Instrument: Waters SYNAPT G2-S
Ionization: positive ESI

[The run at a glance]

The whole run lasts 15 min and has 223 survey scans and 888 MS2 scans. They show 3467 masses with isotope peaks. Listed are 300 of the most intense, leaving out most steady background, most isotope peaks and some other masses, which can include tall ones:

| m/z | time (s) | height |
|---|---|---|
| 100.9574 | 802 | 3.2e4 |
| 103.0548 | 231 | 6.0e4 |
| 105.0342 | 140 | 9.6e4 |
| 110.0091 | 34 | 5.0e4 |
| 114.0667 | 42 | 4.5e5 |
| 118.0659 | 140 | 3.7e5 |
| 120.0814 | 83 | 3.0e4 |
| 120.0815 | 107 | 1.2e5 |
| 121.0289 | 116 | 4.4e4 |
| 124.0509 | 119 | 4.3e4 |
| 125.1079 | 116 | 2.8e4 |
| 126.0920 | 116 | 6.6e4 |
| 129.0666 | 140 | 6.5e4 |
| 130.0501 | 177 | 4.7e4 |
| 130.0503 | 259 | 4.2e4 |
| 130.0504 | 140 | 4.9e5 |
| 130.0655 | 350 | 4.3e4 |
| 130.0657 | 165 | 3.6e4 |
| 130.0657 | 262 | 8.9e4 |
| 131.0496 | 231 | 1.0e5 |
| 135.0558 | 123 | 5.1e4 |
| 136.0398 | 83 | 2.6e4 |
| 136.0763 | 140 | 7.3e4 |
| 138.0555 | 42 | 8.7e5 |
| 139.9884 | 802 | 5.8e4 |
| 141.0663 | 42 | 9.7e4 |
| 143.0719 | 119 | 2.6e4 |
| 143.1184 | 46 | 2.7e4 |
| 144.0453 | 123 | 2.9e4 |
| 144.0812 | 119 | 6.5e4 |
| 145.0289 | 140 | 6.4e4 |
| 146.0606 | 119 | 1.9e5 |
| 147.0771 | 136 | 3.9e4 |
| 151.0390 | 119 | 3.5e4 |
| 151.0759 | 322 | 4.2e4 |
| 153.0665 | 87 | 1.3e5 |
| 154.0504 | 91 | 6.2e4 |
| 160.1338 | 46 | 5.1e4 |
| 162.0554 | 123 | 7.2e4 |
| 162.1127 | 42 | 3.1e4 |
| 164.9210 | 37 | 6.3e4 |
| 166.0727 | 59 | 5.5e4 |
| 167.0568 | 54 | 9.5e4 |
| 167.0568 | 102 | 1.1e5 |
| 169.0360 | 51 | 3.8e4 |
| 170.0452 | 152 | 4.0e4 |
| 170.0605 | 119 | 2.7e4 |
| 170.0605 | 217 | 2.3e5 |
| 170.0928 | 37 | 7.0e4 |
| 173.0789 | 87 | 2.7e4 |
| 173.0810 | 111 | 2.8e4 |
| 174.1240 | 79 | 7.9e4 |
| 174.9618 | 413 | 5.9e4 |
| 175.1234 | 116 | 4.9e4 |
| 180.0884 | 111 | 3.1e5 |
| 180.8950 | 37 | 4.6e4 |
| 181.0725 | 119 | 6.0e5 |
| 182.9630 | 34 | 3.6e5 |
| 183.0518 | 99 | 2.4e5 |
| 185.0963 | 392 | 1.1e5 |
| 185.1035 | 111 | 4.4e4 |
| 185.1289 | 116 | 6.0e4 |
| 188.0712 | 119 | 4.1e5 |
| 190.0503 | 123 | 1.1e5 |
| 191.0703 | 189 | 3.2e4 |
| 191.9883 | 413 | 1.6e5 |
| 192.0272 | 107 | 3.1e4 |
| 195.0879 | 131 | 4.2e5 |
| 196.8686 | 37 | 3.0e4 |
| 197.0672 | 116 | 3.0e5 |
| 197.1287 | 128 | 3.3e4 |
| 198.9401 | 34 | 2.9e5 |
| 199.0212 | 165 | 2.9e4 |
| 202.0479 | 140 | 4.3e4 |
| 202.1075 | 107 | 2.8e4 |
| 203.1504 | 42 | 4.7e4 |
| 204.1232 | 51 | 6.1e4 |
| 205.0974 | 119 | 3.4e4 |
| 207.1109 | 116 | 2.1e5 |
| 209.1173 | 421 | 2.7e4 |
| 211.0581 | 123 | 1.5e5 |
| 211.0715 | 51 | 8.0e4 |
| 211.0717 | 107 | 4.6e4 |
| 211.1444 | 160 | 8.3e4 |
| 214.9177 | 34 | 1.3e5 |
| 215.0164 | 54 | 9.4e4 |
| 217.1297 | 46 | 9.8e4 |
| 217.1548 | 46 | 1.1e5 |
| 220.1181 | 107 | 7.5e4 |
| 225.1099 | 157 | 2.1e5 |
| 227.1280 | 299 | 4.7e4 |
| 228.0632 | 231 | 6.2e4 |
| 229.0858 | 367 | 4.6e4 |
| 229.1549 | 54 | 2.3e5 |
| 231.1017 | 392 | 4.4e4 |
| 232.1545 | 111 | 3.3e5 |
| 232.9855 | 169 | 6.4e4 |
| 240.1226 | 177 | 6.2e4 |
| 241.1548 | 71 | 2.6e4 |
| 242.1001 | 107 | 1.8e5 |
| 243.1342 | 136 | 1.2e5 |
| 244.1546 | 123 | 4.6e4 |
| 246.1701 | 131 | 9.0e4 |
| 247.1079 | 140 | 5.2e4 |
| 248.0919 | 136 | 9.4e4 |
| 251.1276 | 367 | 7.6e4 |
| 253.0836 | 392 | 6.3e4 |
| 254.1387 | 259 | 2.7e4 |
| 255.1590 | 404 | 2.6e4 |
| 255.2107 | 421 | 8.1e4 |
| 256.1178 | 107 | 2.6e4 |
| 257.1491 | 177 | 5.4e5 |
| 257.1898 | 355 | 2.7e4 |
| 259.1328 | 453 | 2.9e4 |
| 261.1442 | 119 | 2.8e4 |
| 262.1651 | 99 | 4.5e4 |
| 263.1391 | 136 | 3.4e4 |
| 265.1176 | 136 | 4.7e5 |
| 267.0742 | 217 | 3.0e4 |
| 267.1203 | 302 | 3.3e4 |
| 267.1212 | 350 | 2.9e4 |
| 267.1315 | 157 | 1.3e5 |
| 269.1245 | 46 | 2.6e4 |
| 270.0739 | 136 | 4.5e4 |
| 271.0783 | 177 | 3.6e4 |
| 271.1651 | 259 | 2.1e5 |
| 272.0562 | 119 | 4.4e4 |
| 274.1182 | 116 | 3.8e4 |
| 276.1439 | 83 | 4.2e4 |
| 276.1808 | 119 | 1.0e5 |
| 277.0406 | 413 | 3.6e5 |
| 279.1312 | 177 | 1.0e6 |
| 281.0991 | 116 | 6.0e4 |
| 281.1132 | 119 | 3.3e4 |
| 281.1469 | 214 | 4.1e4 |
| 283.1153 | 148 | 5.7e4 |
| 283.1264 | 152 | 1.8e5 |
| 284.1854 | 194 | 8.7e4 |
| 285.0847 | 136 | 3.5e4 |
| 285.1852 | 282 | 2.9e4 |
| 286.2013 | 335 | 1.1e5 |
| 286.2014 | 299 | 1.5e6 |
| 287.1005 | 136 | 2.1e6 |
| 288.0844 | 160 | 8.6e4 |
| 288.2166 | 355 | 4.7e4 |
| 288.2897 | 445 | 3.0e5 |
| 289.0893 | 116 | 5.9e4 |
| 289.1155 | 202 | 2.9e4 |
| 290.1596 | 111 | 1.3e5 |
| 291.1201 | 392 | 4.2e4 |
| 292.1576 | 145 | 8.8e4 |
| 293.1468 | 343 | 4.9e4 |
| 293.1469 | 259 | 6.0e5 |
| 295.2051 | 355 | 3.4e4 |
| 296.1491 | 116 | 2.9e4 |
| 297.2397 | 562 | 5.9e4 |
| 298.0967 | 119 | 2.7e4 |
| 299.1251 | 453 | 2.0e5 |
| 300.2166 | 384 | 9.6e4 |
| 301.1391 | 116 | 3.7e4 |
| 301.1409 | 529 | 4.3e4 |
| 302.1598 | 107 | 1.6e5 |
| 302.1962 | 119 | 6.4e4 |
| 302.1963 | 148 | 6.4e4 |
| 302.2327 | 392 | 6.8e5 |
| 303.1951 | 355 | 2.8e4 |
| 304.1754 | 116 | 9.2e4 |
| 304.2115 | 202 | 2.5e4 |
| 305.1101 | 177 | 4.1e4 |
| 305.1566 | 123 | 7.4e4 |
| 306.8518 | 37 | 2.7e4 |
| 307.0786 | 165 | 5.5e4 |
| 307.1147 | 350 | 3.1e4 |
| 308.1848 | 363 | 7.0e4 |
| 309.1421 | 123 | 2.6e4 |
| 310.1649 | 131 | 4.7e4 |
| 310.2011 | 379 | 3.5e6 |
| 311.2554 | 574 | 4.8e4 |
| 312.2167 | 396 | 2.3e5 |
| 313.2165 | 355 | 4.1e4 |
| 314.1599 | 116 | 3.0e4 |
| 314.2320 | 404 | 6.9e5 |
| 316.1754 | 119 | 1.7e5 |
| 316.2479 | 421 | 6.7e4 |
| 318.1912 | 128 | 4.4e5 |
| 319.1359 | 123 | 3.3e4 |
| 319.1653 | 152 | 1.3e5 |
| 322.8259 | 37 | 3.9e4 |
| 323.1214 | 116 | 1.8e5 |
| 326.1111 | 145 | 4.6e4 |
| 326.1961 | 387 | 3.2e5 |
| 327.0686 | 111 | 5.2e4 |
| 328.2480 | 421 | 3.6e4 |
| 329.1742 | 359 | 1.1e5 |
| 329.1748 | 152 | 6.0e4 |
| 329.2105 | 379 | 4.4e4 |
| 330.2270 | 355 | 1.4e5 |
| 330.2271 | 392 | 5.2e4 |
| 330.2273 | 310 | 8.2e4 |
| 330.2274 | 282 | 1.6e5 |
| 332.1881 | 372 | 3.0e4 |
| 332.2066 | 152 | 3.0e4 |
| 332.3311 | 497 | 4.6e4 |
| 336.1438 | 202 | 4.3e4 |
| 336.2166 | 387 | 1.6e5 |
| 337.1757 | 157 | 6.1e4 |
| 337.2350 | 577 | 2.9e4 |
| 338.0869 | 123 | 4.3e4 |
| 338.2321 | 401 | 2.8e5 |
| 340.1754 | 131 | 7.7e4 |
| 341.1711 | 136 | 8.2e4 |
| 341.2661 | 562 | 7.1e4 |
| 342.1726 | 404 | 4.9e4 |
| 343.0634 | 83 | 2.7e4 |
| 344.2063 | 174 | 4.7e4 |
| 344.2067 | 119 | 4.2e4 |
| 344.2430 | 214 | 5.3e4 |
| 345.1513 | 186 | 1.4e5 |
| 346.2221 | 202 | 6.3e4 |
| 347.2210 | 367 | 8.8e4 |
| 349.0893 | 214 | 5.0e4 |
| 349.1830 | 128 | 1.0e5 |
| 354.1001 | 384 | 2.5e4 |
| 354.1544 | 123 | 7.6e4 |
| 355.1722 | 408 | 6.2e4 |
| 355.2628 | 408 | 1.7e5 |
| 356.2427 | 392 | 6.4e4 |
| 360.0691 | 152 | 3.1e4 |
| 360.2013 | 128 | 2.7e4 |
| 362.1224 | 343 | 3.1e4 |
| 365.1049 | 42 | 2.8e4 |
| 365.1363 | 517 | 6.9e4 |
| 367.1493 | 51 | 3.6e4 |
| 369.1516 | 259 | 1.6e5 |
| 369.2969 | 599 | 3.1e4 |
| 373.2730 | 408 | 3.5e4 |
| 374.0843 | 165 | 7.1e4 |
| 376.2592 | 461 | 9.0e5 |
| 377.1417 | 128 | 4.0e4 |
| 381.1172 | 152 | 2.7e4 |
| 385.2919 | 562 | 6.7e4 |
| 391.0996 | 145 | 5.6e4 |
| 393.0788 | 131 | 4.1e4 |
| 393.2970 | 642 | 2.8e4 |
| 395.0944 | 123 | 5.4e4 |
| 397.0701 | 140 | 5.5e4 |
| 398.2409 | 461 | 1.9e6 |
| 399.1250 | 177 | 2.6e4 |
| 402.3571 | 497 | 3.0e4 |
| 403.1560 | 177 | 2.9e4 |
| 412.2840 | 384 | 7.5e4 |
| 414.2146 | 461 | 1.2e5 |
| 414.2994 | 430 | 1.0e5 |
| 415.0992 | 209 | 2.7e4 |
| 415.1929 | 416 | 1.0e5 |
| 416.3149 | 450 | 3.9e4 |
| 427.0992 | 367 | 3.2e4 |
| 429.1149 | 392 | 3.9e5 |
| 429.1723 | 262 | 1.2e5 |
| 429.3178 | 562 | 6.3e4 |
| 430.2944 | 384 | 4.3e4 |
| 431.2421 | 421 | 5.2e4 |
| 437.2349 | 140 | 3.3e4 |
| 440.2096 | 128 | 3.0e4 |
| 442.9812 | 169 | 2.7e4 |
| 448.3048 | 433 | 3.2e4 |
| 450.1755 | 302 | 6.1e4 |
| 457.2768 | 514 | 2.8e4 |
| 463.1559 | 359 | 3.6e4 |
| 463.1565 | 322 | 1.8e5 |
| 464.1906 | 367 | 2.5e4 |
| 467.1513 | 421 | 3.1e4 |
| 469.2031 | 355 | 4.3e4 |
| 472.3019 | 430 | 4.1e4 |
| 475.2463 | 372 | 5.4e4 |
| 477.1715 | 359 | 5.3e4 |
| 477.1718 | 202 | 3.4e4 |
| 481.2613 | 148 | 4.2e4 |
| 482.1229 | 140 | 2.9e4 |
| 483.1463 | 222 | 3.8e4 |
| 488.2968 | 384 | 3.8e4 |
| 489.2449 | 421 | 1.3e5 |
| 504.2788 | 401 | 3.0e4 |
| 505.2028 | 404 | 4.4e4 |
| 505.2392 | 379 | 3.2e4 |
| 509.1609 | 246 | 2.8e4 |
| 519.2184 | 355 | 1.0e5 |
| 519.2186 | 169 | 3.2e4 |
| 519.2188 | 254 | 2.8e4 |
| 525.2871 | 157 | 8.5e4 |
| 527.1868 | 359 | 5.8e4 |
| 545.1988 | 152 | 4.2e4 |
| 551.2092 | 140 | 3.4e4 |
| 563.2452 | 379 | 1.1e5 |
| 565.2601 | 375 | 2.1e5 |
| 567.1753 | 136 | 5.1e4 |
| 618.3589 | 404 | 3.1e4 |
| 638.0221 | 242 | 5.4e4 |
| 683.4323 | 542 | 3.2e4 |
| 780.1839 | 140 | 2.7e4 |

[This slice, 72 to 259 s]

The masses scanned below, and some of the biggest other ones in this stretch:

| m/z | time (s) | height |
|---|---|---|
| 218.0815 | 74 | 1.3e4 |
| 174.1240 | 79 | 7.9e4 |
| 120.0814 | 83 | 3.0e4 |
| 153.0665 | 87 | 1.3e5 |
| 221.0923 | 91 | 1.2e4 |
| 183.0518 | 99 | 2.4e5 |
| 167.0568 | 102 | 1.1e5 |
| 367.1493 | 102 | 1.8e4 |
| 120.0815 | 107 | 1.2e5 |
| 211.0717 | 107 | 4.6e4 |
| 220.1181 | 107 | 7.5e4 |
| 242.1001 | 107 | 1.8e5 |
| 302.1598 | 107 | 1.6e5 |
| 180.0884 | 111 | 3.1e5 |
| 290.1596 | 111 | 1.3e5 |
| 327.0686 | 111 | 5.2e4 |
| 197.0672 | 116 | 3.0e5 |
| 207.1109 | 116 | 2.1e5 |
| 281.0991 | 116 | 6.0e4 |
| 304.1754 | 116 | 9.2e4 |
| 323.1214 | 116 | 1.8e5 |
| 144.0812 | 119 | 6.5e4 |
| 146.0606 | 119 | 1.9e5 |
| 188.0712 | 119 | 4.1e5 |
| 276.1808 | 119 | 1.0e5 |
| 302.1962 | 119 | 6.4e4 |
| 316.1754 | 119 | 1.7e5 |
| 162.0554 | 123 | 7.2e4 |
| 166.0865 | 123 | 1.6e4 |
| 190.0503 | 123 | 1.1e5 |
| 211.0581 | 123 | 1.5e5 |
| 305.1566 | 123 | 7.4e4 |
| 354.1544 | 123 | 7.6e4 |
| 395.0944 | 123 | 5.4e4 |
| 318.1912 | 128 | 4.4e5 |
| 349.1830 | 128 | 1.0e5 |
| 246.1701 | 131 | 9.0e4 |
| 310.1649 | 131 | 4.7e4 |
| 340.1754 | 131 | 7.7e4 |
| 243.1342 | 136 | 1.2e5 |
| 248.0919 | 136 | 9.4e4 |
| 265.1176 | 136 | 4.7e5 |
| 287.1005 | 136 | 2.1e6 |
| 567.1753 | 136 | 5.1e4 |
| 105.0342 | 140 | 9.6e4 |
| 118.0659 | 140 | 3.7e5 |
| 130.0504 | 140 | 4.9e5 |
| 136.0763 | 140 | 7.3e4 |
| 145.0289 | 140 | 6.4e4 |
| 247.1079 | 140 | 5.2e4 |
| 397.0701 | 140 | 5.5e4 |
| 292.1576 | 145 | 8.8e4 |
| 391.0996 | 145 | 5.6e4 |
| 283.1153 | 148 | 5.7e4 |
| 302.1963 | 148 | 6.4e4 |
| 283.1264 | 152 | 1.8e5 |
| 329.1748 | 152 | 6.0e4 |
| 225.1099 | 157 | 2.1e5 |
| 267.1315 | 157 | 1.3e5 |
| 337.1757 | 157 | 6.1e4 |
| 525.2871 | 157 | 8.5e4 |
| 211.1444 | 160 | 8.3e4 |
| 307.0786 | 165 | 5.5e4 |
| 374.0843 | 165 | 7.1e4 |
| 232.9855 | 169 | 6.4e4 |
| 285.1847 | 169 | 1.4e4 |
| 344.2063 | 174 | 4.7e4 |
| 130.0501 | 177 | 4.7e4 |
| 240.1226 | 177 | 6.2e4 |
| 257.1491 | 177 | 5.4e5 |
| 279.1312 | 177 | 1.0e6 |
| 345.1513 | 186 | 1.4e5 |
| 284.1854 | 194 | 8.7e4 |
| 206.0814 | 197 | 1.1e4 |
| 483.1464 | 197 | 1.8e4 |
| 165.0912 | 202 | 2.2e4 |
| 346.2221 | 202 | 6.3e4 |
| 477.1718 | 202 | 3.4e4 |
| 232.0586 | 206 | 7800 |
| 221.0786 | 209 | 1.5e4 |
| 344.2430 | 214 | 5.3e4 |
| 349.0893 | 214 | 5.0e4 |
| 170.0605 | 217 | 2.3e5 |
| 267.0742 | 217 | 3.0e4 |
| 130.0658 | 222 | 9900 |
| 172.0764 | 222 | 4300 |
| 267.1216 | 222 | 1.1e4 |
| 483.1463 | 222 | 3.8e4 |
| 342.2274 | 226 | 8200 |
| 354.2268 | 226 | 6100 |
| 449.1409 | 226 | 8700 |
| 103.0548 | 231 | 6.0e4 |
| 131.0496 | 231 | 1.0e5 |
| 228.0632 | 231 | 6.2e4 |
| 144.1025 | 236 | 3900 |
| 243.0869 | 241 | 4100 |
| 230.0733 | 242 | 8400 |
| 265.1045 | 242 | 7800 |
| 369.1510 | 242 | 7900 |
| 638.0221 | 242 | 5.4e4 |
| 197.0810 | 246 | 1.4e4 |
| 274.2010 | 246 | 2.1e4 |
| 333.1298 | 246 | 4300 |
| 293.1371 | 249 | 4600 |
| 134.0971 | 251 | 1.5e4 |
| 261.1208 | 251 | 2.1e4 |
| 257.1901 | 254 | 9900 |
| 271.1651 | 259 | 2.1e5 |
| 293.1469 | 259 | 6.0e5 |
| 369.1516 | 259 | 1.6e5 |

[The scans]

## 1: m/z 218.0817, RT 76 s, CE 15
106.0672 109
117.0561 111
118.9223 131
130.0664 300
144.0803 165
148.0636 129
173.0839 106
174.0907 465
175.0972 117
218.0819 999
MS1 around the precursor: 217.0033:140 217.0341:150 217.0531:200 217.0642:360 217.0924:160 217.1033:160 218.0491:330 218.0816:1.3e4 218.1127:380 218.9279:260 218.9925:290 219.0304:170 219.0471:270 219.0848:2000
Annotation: Best ion formula, uncertain: C12H12NO3+. (p = 0.87).
Assigned peaks: 130.0664 C9H8N+; 144.0803 C10H10N+; 174.0907 C11H12NO+; 218.0819 C12H12NO3+ precursor

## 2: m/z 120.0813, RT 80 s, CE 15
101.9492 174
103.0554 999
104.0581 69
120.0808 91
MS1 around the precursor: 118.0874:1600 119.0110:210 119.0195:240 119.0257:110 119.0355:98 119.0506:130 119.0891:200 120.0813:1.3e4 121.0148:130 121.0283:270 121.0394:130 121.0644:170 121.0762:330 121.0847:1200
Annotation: The ion is C8H10N+. (p = 1.00).
Assigned peaks: 103.0554 C8H7+; 120.0808 C8H10N+ precursor

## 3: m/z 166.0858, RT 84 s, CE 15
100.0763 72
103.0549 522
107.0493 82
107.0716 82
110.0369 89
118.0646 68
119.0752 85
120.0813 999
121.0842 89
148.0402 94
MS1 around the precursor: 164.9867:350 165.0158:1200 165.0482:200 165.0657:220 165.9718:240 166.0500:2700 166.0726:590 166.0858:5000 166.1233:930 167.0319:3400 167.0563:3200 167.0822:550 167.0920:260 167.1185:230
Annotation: The ion is C9H12NO2+. (p = 1.00).
Assigned peaks: 100.0763 C5H10NO+; 103.0549 C8H7+; 107.0493 C7H7O+; 118.0646 C8H8N+; 120.0813 C8H10N+

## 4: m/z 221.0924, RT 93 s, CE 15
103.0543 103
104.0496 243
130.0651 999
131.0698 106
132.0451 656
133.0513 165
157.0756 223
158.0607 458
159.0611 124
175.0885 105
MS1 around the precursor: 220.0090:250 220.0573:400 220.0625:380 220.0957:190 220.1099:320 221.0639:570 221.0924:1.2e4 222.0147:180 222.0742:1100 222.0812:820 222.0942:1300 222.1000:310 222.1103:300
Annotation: C11H13N2O3+; most likely C11H12N2O3 as [M+H]+. No structure assigned. (p = 0.94). Class: Indoles and derivatives.
Assigned peaks: 103.0543 C8H7+; 104.0496 C7H6N+; 130.0651 C9H8N+; 132.0451 C8H6NO+; 157.0756 C10H9N2+; 158.0607 C10H8NO+
Chance of each structure for C11H12N2O3 [M+H]+: Oxindolylalanine, NC(CC1C(=O)Nc2ccccc21)C(=O)O: 0.39; 2-amino-3-(3-hydroxyindol-3-yl)propanoic acid, NC(CC1(O)C=Nc2ccccc21)C(=O)O: 0.05; 2-(3-amino-2-oxo-3,4-dihydro-1H-quinolin-4-yl)acetic acid, NC1C(=O)Nc2ccccc2C1CC(=O)O: 0.04; NC1CC2(O)C(O)c3ccccc3N2C1=O (in silico): 0.03; other: 0.49

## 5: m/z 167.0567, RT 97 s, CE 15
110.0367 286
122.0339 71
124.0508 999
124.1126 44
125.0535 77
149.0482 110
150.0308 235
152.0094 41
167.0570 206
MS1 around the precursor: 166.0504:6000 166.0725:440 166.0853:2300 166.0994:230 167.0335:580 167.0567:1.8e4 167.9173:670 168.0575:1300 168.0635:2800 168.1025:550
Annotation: C6H7N4O2+; most likely C6H6N4O2 as [M+H]+. No structure assigned. (p = 0.95). Class: Imidazopyrimidines.
Assigned peaks: 122.0339 C5H4N3O+; 124.0508 C5H6N3O+; 150.0308 C6H4N3O2+; 167.0570 C6H7N4O2+ precursor
Chance of each structure for C6H6N4O2 [M+H]+: 7-methylxanthine, Cn1cnc2nc(O)nc(O)c21: 0.47; 3-Methylxanthine, Cn1c(=O)[nH]c(=O)c2[nH]cnc21: 0.07; 9-Methylxanthine, Cn1cnc2c(=O)[nH]c(=O)[nH]c21: 0.04; other: 0.42

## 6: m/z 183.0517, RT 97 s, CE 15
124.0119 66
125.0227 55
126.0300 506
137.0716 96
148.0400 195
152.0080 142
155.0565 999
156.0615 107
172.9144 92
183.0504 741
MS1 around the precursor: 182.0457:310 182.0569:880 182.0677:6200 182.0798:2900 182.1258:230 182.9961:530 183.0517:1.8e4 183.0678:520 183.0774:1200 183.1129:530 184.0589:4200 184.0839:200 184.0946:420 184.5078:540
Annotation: C6H7N4O3+; most likely C6H6N4O3 as [M+H]+. No structure assigned. (p = 0.95).
Assigned peaks: 126.0300 C4H4N3O2+; 155.0565 C5H7N4O2+; 183.0504 C6H7N4O3+ precursor
Chance of each structure for C6H6N4O3 [M+H]+: 1-methyluric acid, Cn1c(=O)[nH]c2[nH]c(=O)[nH]c2c1=O: 0.35; 3-methyl-4,9-dihydropurine-2,6,8-trione, CN1C(=O)NC(=O)C2=NC(=O)NC21: 0.28; CN1C(=O)NC(=N)C(=NC=O)C1=O: 0.17; 2-methoxy-7,9-dihydro-1H-purine-6,8-dione, COc1nc2[nH]c(=O)[nH]c2c(=O)[nH]1: 0.08; other: 0.12

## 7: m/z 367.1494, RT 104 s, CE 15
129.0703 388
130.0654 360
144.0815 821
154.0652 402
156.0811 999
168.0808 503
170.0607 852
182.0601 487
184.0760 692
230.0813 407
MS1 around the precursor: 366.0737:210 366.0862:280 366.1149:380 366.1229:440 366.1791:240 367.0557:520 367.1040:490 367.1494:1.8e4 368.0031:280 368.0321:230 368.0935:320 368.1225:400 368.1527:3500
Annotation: Formula C17H22N2O7, ion [M+H]+. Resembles 1-beta-D-Glucopyranosyl-L-tryptophan (NC(Cc1cn(C2OC(CO)C(O)C(O)C2O)c2ccccc12)C(=O)O) but not peak for peak; possibly an isomer. Class: Nucleosides, nucleotides, and analogues / Nucleoside and nucleotide analogues.
Assigned peaks: 129.0703 C10H9+; 130.0654 C9H8N+; 144.0815 C10H10N+; 156.0811 C11H10N+; 168.0808 C12H10N+; 170.0607 C11H8NO+; 182.0601 C12H8NO+; 184.0760 C12H10NO+; 230.0813 C13H12NO3+

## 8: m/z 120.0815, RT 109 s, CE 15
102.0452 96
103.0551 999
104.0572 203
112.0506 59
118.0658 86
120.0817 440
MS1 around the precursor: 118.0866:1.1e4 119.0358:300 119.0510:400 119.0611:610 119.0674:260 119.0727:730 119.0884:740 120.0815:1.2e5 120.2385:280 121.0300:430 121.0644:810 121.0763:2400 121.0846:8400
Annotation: The ion is C8H10N+. (p = 1.00).
Assigned peaks: 103.0551 C8H7+; 120.0817 C8H10N+ precursor

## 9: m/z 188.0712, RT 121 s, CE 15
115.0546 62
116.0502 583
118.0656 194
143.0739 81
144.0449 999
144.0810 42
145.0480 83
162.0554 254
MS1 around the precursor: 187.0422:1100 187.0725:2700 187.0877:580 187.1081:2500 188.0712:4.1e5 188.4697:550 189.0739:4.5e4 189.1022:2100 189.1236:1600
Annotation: Level 3: related to the [M+H]+ ion of Methyl indole-3-carboxylate, COC(=O)c1c[nH]c2ccccc12, with +C (+12.0000 Da). Formula C11H9NO2, [M+H]+. The link is tentative.
Assigned peaks: 116.0502 C8H6N+; 118.0656 C8H8N+; 144.0449 C9H6NO+; 144.0810 C10H10N+; 162.0554 C9H8NO2+

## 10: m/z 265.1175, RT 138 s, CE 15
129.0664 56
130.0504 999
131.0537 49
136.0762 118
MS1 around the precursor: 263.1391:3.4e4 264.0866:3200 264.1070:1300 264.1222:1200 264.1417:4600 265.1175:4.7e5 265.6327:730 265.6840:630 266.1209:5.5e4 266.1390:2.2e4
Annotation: Best structure, with high confidence: Phenylacetylglutamine, NC(=O)CCC(NC(=O)Cc1ccccc1)C(=O)O (C13H16N2O4, [M+H]+). (p = 0.94). Class: Carboxylic acids and derivatives.
Assigned peaks: 129.0664 C5H9N2O2+; 130.0504 C5H8NO3+ (*C(CCC(N)=O)C(=O)O); 136.0762 C8H10NO+ (*NC(=O)Cc1ccccc1)
Chance of each structure for C13H16N2O4 [M+H]+: Phenylacetylglutamine, NC(=O)CCC(NC(=O)Cc1ccccc1)C(=O)O: 0.94; other: 0.06

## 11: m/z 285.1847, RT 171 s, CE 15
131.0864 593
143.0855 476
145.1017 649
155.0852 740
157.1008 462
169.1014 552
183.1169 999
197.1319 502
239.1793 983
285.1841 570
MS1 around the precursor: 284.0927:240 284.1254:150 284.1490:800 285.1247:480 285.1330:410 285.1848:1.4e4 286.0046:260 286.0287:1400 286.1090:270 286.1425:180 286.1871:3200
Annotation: The ion is C19H25O2+. (p = 1.00).
Assigned peaks: 131.0864 C10H11+; 143.0855 C11H11+; 145.1017 C11H13+; 155.0852 C12H11+; 157.1008 C12H13+; 169.1014 C13H13+; 183.1169 C14H15+; 197.1319 C15H17+; 239.1793 C18H23+; 285.1841 C19H25O2+ precursor

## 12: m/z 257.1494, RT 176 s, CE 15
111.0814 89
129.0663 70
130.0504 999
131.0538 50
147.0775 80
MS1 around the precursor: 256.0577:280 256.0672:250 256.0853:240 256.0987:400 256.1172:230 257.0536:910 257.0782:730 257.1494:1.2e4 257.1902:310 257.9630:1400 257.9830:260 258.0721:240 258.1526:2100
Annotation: C12H21N2O4+; most likely C12H20N2O4 as [M+H]+. No structure assigned. (p = 0.94). Class: Carboxylic acids and derivatives.
Assigned peaks: 111.0814 C7H11O+; 129.0663 C5H9N2O2+; 130.0504 C5H8NO3+; 147.0775 C5H11N2O3+
Chance of each structure for C12H20N2O4 [M+H]+: C=CCCCCC(=O)NC(CCC(N)=O)C(=O)O (in silico): 0.08; N(2)-[(2E)-3-methylhex-2-enoyl]-glutamine, CCCC(C)=CC(=O)NC(CCC(N)=O)C(=O)O: 0.03; other: 0.89

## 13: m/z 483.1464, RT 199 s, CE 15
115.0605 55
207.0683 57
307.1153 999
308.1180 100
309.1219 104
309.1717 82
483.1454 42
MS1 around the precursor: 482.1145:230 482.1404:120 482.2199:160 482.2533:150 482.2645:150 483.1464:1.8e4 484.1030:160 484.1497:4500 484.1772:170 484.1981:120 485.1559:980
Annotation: Best ion formula, uncertain: C20H28NaO12+. This scan alone may not settle the call. (p = 0.75).
Assigned peaks: 307.1153 C14H20NaO6+; 309.1717 C17H25O5+; 483.1454 C20H28NaO12+ precursor

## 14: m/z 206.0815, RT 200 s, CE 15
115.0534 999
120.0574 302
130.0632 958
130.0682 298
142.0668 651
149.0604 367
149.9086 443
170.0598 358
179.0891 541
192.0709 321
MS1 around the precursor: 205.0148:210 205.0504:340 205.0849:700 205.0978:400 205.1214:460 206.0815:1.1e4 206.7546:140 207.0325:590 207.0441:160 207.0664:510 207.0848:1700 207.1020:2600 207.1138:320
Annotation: Best ion formula, uncertain: C11H12NO3+. Some main peaks are unassigned, so the spectrum may be mixed.

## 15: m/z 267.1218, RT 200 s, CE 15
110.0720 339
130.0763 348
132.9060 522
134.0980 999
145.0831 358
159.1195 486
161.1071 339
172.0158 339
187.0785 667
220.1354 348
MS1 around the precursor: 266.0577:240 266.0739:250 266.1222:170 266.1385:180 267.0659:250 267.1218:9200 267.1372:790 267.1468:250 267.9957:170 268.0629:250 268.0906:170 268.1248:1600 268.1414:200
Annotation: Best ion formula, uncertain: C14H19O5+. This scan alone may not settle the call. Some main peaks are unassigned, so the spectrum may be mixed.

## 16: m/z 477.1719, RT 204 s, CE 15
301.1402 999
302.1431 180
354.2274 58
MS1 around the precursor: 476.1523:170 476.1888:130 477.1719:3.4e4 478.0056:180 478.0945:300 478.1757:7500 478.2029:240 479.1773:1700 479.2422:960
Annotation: Tentatively alpha-CEHC glucuronide, Cc1c(C)c2c(c(C)c1OC1OC(C(=O)O)C(O)C(O)C1O)CCC(C)(CCC(=O)O)O2 or a related isomer (C22H30O10, [M+Na]+). (p = 0.56). Class: Organooxygen compounds.
Assigned peaks: 301.1402 C16H22NaO4+
Chance of each structure for C22H30O10 [M+Na]+: alpha-CEHC glucuronide, Cc1c(C)c2c(c(C)c1OC1OC(C(=O)O)C(O)C(O)C1O)CCC(C)(CCC(=O)O)O2: 0.16; other: 0.84

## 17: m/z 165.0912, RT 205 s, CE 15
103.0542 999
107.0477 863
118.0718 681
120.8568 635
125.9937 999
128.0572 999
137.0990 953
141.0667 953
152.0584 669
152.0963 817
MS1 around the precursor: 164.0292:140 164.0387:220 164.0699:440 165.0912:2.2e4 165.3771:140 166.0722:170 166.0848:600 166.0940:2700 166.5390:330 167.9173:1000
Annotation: Best ion formula, uncertain: C10H13O2+. Some main peaks are unassigned, so the spectrum may be mixed.

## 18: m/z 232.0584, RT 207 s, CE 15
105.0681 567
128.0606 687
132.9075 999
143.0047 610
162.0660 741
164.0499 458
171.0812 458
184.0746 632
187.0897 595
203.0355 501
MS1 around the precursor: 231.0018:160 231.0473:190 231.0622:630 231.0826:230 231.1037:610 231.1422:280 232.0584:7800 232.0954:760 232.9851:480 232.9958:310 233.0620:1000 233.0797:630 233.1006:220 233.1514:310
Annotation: No confident formula. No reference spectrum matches.

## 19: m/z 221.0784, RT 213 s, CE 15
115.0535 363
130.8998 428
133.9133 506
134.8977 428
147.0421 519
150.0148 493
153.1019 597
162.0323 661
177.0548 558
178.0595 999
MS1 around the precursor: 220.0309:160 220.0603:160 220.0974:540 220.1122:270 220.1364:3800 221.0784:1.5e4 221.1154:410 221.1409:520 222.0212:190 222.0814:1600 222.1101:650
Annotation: Best ion formula, uncertain: C10H14NaO4+. This ion alone may not settle the call. Some main peaks are unassigned, so the spectrum may be mixed.

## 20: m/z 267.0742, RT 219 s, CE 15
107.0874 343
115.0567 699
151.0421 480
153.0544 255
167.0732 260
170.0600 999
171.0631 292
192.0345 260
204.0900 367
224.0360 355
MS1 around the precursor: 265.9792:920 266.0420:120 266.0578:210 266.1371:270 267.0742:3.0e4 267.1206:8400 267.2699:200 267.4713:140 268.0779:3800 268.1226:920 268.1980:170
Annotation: Best ion formula, uncertain: C13H12N2NaO3+. This scan alone may not settle the call. Some main peaks are unassigned, so the spectrum may be mixed.

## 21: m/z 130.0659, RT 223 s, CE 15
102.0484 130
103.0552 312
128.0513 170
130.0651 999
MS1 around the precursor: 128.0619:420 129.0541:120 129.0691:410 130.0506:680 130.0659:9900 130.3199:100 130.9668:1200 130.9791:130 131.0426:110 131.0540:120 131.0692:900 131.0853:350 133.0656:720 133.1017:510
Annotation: The ion is C9H8N+. This scan alone may not settle the call. (p = 0.98).
Assigned peaks: 103.0552 C8H7+; 130.0651 C9H8N+ precursor

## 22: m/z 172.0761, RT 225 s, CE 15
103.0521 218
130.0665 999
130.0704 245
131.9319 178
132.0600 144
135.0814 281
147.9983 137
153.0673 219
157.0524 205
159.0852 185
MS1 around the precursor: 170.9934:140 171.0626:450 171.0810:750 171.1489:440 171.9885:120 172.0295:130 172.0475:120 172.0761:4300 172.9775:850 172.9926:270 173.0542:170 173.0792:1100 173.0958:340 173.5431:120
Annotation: The ion is C11H10NO+. This scan alone may not settle the call. Some main peaks are unassigned, so the spectrum may be mixed.

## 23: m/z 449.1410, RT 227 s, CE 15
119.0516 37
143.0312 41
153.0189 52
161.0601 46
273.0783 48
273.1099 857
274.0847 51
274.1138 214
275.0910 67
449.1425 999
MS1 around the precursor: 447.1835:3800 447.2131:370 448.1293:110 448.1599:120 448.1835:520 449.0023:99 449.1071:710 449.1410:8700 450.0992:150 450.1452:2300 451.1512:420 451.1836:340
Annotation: C20H26NaO10+; most likely C20H26O10 as [M+Na]+. No structure assigned. This scan alone may not settle the call. (p = 0.74).
Assigned peaks: 143.0312 C4H8NaO4+; 153.0189 C7H5O4+; 161.0601 C10H9O2+; 273.0783 C15H13O5+; 273.1099 C14H18NaO4+; 449.1425 C20H26NaO10+ precursor

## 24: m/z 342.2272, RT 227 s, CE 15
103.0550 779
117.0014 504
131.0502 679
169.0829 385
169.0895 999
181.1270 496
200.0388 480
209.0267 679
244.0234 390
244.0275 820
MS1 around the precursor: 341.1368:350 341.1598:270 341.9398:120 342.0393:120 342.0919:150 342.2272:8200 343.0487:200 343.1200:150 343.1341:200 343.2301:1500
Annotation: Best ion formula, uncertain: C18H32NO5+. This scan alone may not settle the call. Some main peaks are unassigned, so the spectrum may be mixed.

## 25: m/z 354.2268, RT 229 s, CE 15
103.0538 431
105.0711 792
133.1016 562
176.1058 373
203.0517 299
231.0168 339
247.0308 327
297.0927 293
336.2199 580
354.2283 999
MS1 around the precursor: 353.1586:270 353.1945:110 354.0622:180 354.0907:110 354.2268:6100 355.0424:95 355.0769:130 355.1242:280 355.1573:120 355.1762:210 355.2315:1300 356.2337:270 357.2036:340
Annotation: Best ion formula, uncertain: C19H32NO5+. Some main peaks are unassigned, so the spectrum may be mixed.

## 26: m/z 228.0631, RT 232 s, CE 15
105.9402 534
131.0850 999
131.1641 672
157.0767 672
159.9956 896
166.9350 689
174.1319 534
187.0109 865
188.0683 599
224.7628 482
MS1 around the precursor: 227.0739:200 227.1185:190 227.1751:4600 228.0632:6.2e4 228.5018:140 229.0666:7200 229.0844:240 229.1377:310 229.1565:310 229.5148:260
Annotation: No confident formula. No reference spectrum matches.

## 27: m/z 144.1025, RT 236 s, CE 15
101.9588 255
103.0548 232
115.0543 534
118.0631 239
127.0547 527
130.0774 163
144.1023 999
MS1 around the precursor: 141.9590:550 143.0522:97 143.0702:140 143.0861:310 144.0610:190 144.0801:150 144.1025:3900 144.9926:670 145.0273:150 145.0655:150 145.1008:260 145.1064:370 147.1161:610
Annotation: Best ion formula, uncertain: C7H14NO2+. This scan alone may not settle the call. Some main peaks are unassigned, so the spectrum may be mixed.

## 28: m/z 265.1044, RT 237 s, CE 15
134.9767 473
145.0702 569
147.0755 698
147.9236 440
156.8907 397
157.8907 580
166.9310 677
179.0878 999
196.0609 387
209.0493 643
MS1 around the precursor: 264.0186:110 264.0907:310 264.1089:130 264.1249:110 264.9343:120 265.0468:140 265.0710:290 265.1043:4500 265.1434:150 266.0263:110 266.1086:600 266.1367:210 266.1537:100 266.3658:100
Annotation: Small ions: 147.0755 C5H11N2O3+. No confident formula. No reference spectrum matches.

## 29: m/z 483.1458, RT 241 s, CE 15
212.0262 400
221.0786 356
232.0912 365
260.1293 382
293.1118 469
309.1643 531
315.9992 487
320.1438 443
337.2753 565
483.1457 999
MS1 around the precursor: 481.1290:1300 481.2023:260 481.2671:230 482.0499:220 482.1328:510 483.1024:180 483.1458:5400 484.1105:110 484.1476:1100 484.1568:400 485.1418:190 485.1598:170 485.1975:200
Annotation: Best ion formula, uncertain: C20H28NaO12+. This scan alone may not settle the call.

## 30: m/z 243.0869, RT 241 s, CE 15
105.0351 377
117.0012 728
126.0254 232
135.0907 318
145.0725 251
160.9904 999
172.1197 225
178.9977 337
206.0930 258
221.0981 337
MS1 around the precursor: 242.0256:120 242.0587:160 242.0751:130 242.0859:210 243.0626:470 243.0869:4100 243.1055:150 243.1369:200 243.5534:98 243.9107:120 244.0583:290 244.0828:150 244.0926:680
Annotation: The ion is C12H11N4O2+. This scan alone may not settle the call. Some main peaks are unassigned, so the spectrum may be mixed.

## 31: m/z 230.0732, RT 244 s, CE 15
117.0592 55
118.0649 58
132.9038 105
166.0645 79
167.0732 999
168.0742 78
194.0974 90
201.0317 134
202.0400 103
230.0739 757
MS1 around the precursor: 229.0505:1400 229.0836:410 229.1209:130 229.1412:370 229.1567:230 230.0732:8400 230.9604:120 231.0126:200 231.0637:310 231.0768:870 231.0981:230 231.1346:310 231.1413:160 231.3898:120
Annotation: Best ion formula, uncertain: C14H13ClN+. This spectrum alone may not be enough to confirm it. (p = 0.78).
Assigned peaks: 118.0649 C8H8N+; 166.0645 C12H8N+; 194.0974 C14H12N+; 230.0739 C14H13ClN+ precursor
Chance of each structure for C14H14ClNO [M+H-H2O]+: 3-(4-chlorophenyl)-3-pyridin-2-ylpropan-1-ol, OCCC(c1ccc(Cl)cc1)c1ccccn1: 0.13; other: 0.87

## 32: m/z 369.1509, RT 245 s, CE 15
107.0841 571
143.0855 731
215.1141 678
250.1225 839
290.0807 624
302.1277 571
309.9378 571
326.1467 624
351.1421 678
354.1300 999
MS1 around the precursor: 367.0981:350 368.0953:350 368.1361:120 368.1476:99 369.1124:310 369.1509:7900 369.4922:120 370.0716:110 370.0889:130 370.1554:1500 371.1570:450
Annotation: Best ion formula, uncertain: C16H26NaO8+. This scan alone may not settle the call. Some main peaks are unassigned, so the spectrum may be mixed.

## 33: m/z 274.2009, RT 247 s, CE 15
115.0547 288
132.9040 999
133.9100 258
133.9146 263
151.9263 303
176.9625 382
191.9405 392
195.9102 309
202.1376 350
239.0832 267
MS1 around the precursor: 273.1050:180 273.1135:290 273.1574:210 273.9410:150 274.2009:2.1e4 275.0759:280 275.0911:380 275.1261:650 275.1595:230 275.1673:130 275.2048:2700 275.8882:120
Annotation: No confident formula. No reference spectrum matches.

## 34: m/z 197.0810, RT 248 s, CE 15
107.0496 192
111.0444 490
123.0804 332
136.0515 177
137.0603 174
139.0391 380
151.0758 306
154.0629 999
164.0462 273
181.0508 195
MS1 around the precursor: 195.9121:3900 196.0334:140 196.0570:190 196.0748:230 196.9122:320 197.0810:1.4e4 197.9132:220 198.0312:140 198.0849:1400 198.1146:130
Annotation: The ion is C10H13O4+. (p = 1.00).
Assigned peaks: 107.0496 C7H7O+; 111.0444 C6H7O2+; 123.0804 C8H11O+; 137.0603 C8H9O2+; 139.0391 C7H7O3+; 151.0758 C9H11O2+; 181.0508 C9H9O4+

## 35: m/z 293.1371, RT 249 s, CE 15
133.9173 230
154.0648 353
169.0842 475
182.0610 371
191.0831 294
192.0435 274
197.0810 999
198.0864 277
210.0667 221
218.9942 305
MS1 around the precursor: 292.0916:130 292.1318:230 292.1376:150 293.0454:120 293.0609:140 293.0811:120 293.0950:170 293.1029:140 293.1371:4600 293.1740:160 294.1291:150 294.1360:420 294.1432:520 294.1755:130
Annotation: Best ion formula, uncertain: C16H21O5+. This scan alone may not settle the call. Some main peaks are unassigned, so the spectrum may be mixed.

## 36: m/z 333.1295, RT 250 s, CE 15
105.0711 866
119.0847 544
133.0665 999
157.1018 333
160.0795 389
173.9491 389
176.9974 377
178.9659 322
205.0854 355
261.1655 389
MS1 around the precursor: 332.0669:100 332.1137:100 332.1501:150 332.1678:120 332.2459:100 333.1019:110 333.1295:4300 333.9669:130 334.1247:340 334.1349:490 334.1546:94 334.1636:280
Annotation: The ion is C16H22NaO6+. This ion alone may not settle the call. Some main peaks are unassigned, so the spectrum may be mixed.

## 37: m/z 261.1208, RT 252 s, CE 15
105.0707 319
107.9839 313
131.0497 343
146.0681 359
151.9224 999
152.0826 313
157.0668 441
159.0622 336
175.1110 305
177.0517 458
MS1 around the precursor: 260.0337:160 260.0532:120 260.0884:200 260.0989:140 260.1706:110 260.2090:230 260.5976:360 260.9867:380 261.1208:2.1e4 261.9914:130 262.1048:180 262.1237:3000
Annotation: Best ion formula, uncertain: C12H18N2NaO3+. This ion alone may not settle the call. Some main peaks are unassigned, so the spectrum may be mixed.

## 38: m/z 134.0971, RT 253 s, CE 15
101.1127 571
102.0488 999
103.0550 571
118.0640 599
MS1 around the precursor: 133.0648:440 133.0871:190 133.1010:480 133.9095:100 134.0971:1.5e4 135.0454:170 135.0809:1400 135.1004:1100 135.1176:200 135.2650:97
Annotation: The ion is C9H12N+. This scan alone may not settle the call.

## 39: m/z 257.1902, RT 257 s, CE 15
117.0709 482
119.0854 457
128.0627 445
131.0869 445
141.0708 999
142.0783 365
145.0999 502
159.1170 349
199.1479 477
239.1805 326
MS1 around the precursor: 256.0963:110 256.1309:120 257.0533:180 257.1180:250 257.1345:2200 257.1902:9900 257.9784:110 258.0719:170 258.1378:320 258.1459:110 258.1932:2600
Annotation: Best ion formula, uncertain: C18H25O+. (p = 0.84).
Assigned peaks: 117.0709 C9H9+; 119.0854 C9H11+; 131.0869 C10H11+; 141.0708 C11H9+; 145.0999 C11H13+; 159.1170 C12H15+; 199.1479 C15H19+; 239.1805 C18H23+

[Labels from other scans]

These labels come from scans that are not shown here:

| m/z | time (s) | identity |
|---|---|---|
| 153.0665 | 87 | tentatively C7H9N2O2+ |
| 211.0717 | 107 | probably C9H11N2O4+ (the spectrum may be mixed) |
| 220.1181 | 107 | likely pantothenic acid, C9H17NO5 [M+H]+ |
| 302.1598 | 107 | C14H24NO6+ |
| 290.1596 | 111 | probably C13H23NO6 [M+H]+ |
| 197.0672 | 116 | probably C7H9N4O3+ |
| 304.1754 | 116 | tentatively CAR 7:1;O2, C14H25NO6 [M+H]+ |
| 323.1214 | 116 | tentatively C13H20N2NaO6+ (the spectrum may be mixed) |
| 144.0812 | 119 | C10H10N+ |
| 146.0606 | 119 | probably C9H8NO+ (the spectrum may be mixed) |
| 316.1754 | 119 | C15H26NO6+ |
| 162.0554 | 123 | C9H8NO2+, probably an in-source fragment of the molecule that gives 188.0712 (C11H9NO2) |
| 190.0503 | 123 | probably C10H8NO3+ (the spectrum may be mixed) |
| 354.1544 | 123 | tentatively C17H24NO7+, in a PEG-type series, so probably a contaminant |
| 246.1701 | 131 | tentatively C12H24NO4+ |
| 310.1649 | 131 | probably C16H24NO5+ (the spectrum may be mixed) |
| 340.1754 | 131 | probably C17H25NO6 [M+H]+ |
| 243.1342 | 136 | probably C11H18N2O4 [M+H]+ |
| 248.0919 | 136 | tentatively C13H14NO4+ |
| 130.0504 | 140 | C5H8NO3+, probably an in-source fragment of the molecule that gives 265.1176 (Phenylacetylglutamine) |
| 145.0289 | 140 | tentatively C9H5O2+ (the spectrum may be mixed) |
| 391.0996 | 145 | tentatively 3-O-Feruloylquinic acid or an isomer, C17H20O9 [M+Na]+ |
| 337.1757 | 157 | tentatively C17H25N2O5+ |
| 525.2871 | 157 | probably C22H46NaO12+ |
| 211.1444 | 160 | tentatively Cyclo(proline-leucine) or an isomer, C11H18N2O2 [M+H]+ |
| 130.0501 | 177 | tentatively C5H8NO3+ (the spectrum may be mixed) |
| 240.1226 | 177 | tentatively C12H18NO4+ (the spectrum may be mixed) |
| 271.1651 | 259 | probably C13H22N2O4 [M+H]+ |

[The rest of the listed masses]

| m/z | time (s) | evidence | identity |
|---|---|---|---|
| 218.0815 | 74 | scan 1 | tentatively C12H12NO3+ |
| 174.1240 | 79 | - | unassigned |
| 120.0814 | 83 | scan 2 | C8H10N+ |
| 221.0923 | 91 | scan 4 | probably C11H12N2O3 [M+H]+ |
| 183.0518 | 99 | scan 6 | probably C6H6N4O3 [M+H]+ |
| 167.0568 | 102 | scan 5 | probably C6H6N4O2 [M+H]+ |
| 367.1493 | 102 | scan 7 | tentatively 1-beta-D-Glucopyranosyl-L-tryptophan or an isomer, C17H22N2O7 [M+H]+ |
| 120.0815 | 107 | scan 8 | C8H10N+ |
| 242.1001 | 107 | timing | probably [M+Na]+ of the molecule that gives 220.1181 (likely pantothenic acid) |
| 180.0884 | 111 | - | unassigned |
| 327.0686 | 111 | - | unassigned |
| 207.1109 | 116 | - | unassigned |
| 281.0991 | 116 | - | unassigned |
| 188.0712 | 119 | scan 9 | probably C11H9NO2 [M+H]+ |
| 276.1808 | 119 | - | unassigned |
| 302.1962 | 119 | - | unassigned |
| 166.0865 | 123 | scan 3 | C9H12NO2+ |
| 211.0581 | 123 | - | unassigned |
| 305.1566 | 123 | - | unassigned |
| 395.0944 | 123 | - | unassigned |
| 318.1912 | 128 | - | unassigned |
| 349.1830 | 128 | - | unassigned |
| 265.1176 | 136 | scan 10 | Phenylacetylglutamine, C13H16N2O4 [M+H]+ |
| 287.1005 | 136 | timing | probably [M+Na]+ of the molecule that gives 265.1176 (Phenylacetylglutamine) |
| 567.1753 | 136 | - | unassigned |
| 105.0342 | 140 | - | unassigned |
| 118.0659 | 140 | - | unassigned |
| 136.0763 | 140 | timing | probably an in-source fragment of the molecule that gives 265.1176 (Phenylacetylglutamine) |
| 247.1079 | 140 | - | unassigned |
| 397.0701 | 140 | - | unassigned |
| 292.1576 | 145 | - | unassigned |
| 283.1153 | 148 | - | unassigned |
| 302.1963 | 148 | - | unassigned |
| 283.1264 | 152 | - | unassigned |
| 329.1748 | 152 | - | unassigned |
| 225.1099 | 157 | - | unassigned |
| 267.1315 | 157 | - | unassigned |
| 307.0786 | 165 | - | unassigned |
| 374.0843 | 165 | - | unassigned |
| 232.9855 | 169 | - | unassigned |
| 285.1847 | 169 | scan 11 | C19H25O2+ |
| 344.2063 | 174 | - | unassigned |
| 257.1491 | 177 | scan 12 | probably C12H20N2O4 [M+H]+ |
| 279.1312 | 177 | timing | probably [M+Na]+ of the molecule that gives 257.1491 (C12H20N2O4) |
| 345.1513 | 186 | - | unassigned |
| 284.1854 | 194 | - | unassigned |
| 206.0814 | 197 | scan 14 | tentatively C11H12NO3+ (the spectrum may be mixed) |
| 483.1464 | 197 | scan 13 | tentatively C20H28NaO12+ |
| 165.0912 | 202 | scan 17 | tentatively C10H13O2+ (the spectrum may be mixed) |
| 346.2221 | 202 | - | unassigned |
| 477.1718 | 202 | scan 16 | tentatively alpha-CEHC glucuronide or an isomer, C22H30O10 [M+Na]+ |
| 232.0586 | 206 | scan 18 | unassigned |
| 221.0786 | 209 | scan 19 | tentatively C10H14NaO4+ (the spectrum may be mixed) |
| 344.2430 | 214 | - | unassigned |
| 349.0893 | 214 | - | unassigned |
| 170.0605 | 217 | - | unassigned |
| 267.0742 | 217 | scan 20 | tentatively C13H12N2NaO3+ (the spectrum may be mixed) |
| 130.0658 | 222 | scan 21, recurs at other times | probably C9H8N+ (perhaps background, or a peak's tail) |
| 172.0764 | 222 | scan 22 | probably C11H10NO+ (the spectrum may be mixed) |
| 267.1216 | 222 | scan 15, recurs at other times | tentatively C14H19O5+ (the spectrum may be mixed) (perhaps background, or a peak's tail) |
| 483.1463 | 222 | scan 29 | tentatively C20H28NaO12+ |
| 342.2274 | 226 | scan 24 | tentatively C18H32NO5+ (the spectrum may be mixed) |
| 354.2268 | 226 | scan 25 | tentatively C19H32NO5+ (the spectrum may be mixed) |
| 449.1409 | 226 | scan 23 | probably C20H26O10 [M+Na]+ |
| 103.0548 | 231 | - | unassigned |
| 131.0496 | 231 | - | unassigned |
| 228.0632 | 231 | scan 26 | unassigned |
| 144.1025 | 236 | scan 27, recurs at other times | tentatively C7H14NO2+ (the spectrum may be mixed) (perhaps background, or a peak's tail) |
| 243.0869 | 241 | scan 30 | probably C12H11N4O2+ (the spectrum may be mixed) |
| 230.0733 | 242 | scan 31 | tentatively C14H13ClN+ |
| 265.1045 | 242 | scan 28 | unassigned |
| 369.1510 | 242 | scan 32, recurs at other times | tentatively C16H26NaO8+ (the spectrum may be mixed) (perhaps background, or a peak's tail) |
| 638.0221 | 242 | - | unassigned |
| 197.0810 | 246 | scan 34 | C10H13O4+ |
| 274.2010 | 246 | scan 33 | unassigned |
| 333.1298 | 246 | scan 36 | probably C16H22NaO6+ (the spectrum may be mixed) |
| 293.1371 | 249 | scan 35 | tentatively C16H21O5+ (the spectrum may be mixed) |
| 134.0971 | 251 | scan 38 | probably C9H12N+ |
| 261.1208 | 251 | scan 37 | tentatively C12H18N2NaO3+ (the spectrum may be mixed) |
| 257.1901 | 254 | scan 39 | tentatively C18H25O+ |
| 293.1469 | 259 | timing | probably [M+Na]+ of the molecule that gives 271.1651 (C13H22N2O4) |
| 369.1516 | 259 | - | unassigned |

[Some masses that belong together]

- At 107 s, 2 masses probably come from one molecule, likely pantothenic acid (C9H17NO5): 220.1181 [M+H]+ and 242.1001 [M+Na]+.
- At 119 s, 2 masses probably come from one molecule, C11H9NO2: 188.0712 [M+H]+ and 162.0554 fragment.
- At 136 s, 4 masses probably come from one molecule, Phenylacetylglutamine (C13H16N2O4): 265.1176 [M+H]+, 287.1005 [M+Na]+, 130.0504 fragment and 136.0763 fragment.
- At 177 s, 2 masses probably come from one molecule, C12H20N2O4: 257.1491 [M+H]+ and 279.1312 [M+Na]+.
- At 259 s, 2 masses probably come from one molecule, C13H22N2O4: 271.1651 [M+H]+ and 293.1469 [M+Na]+.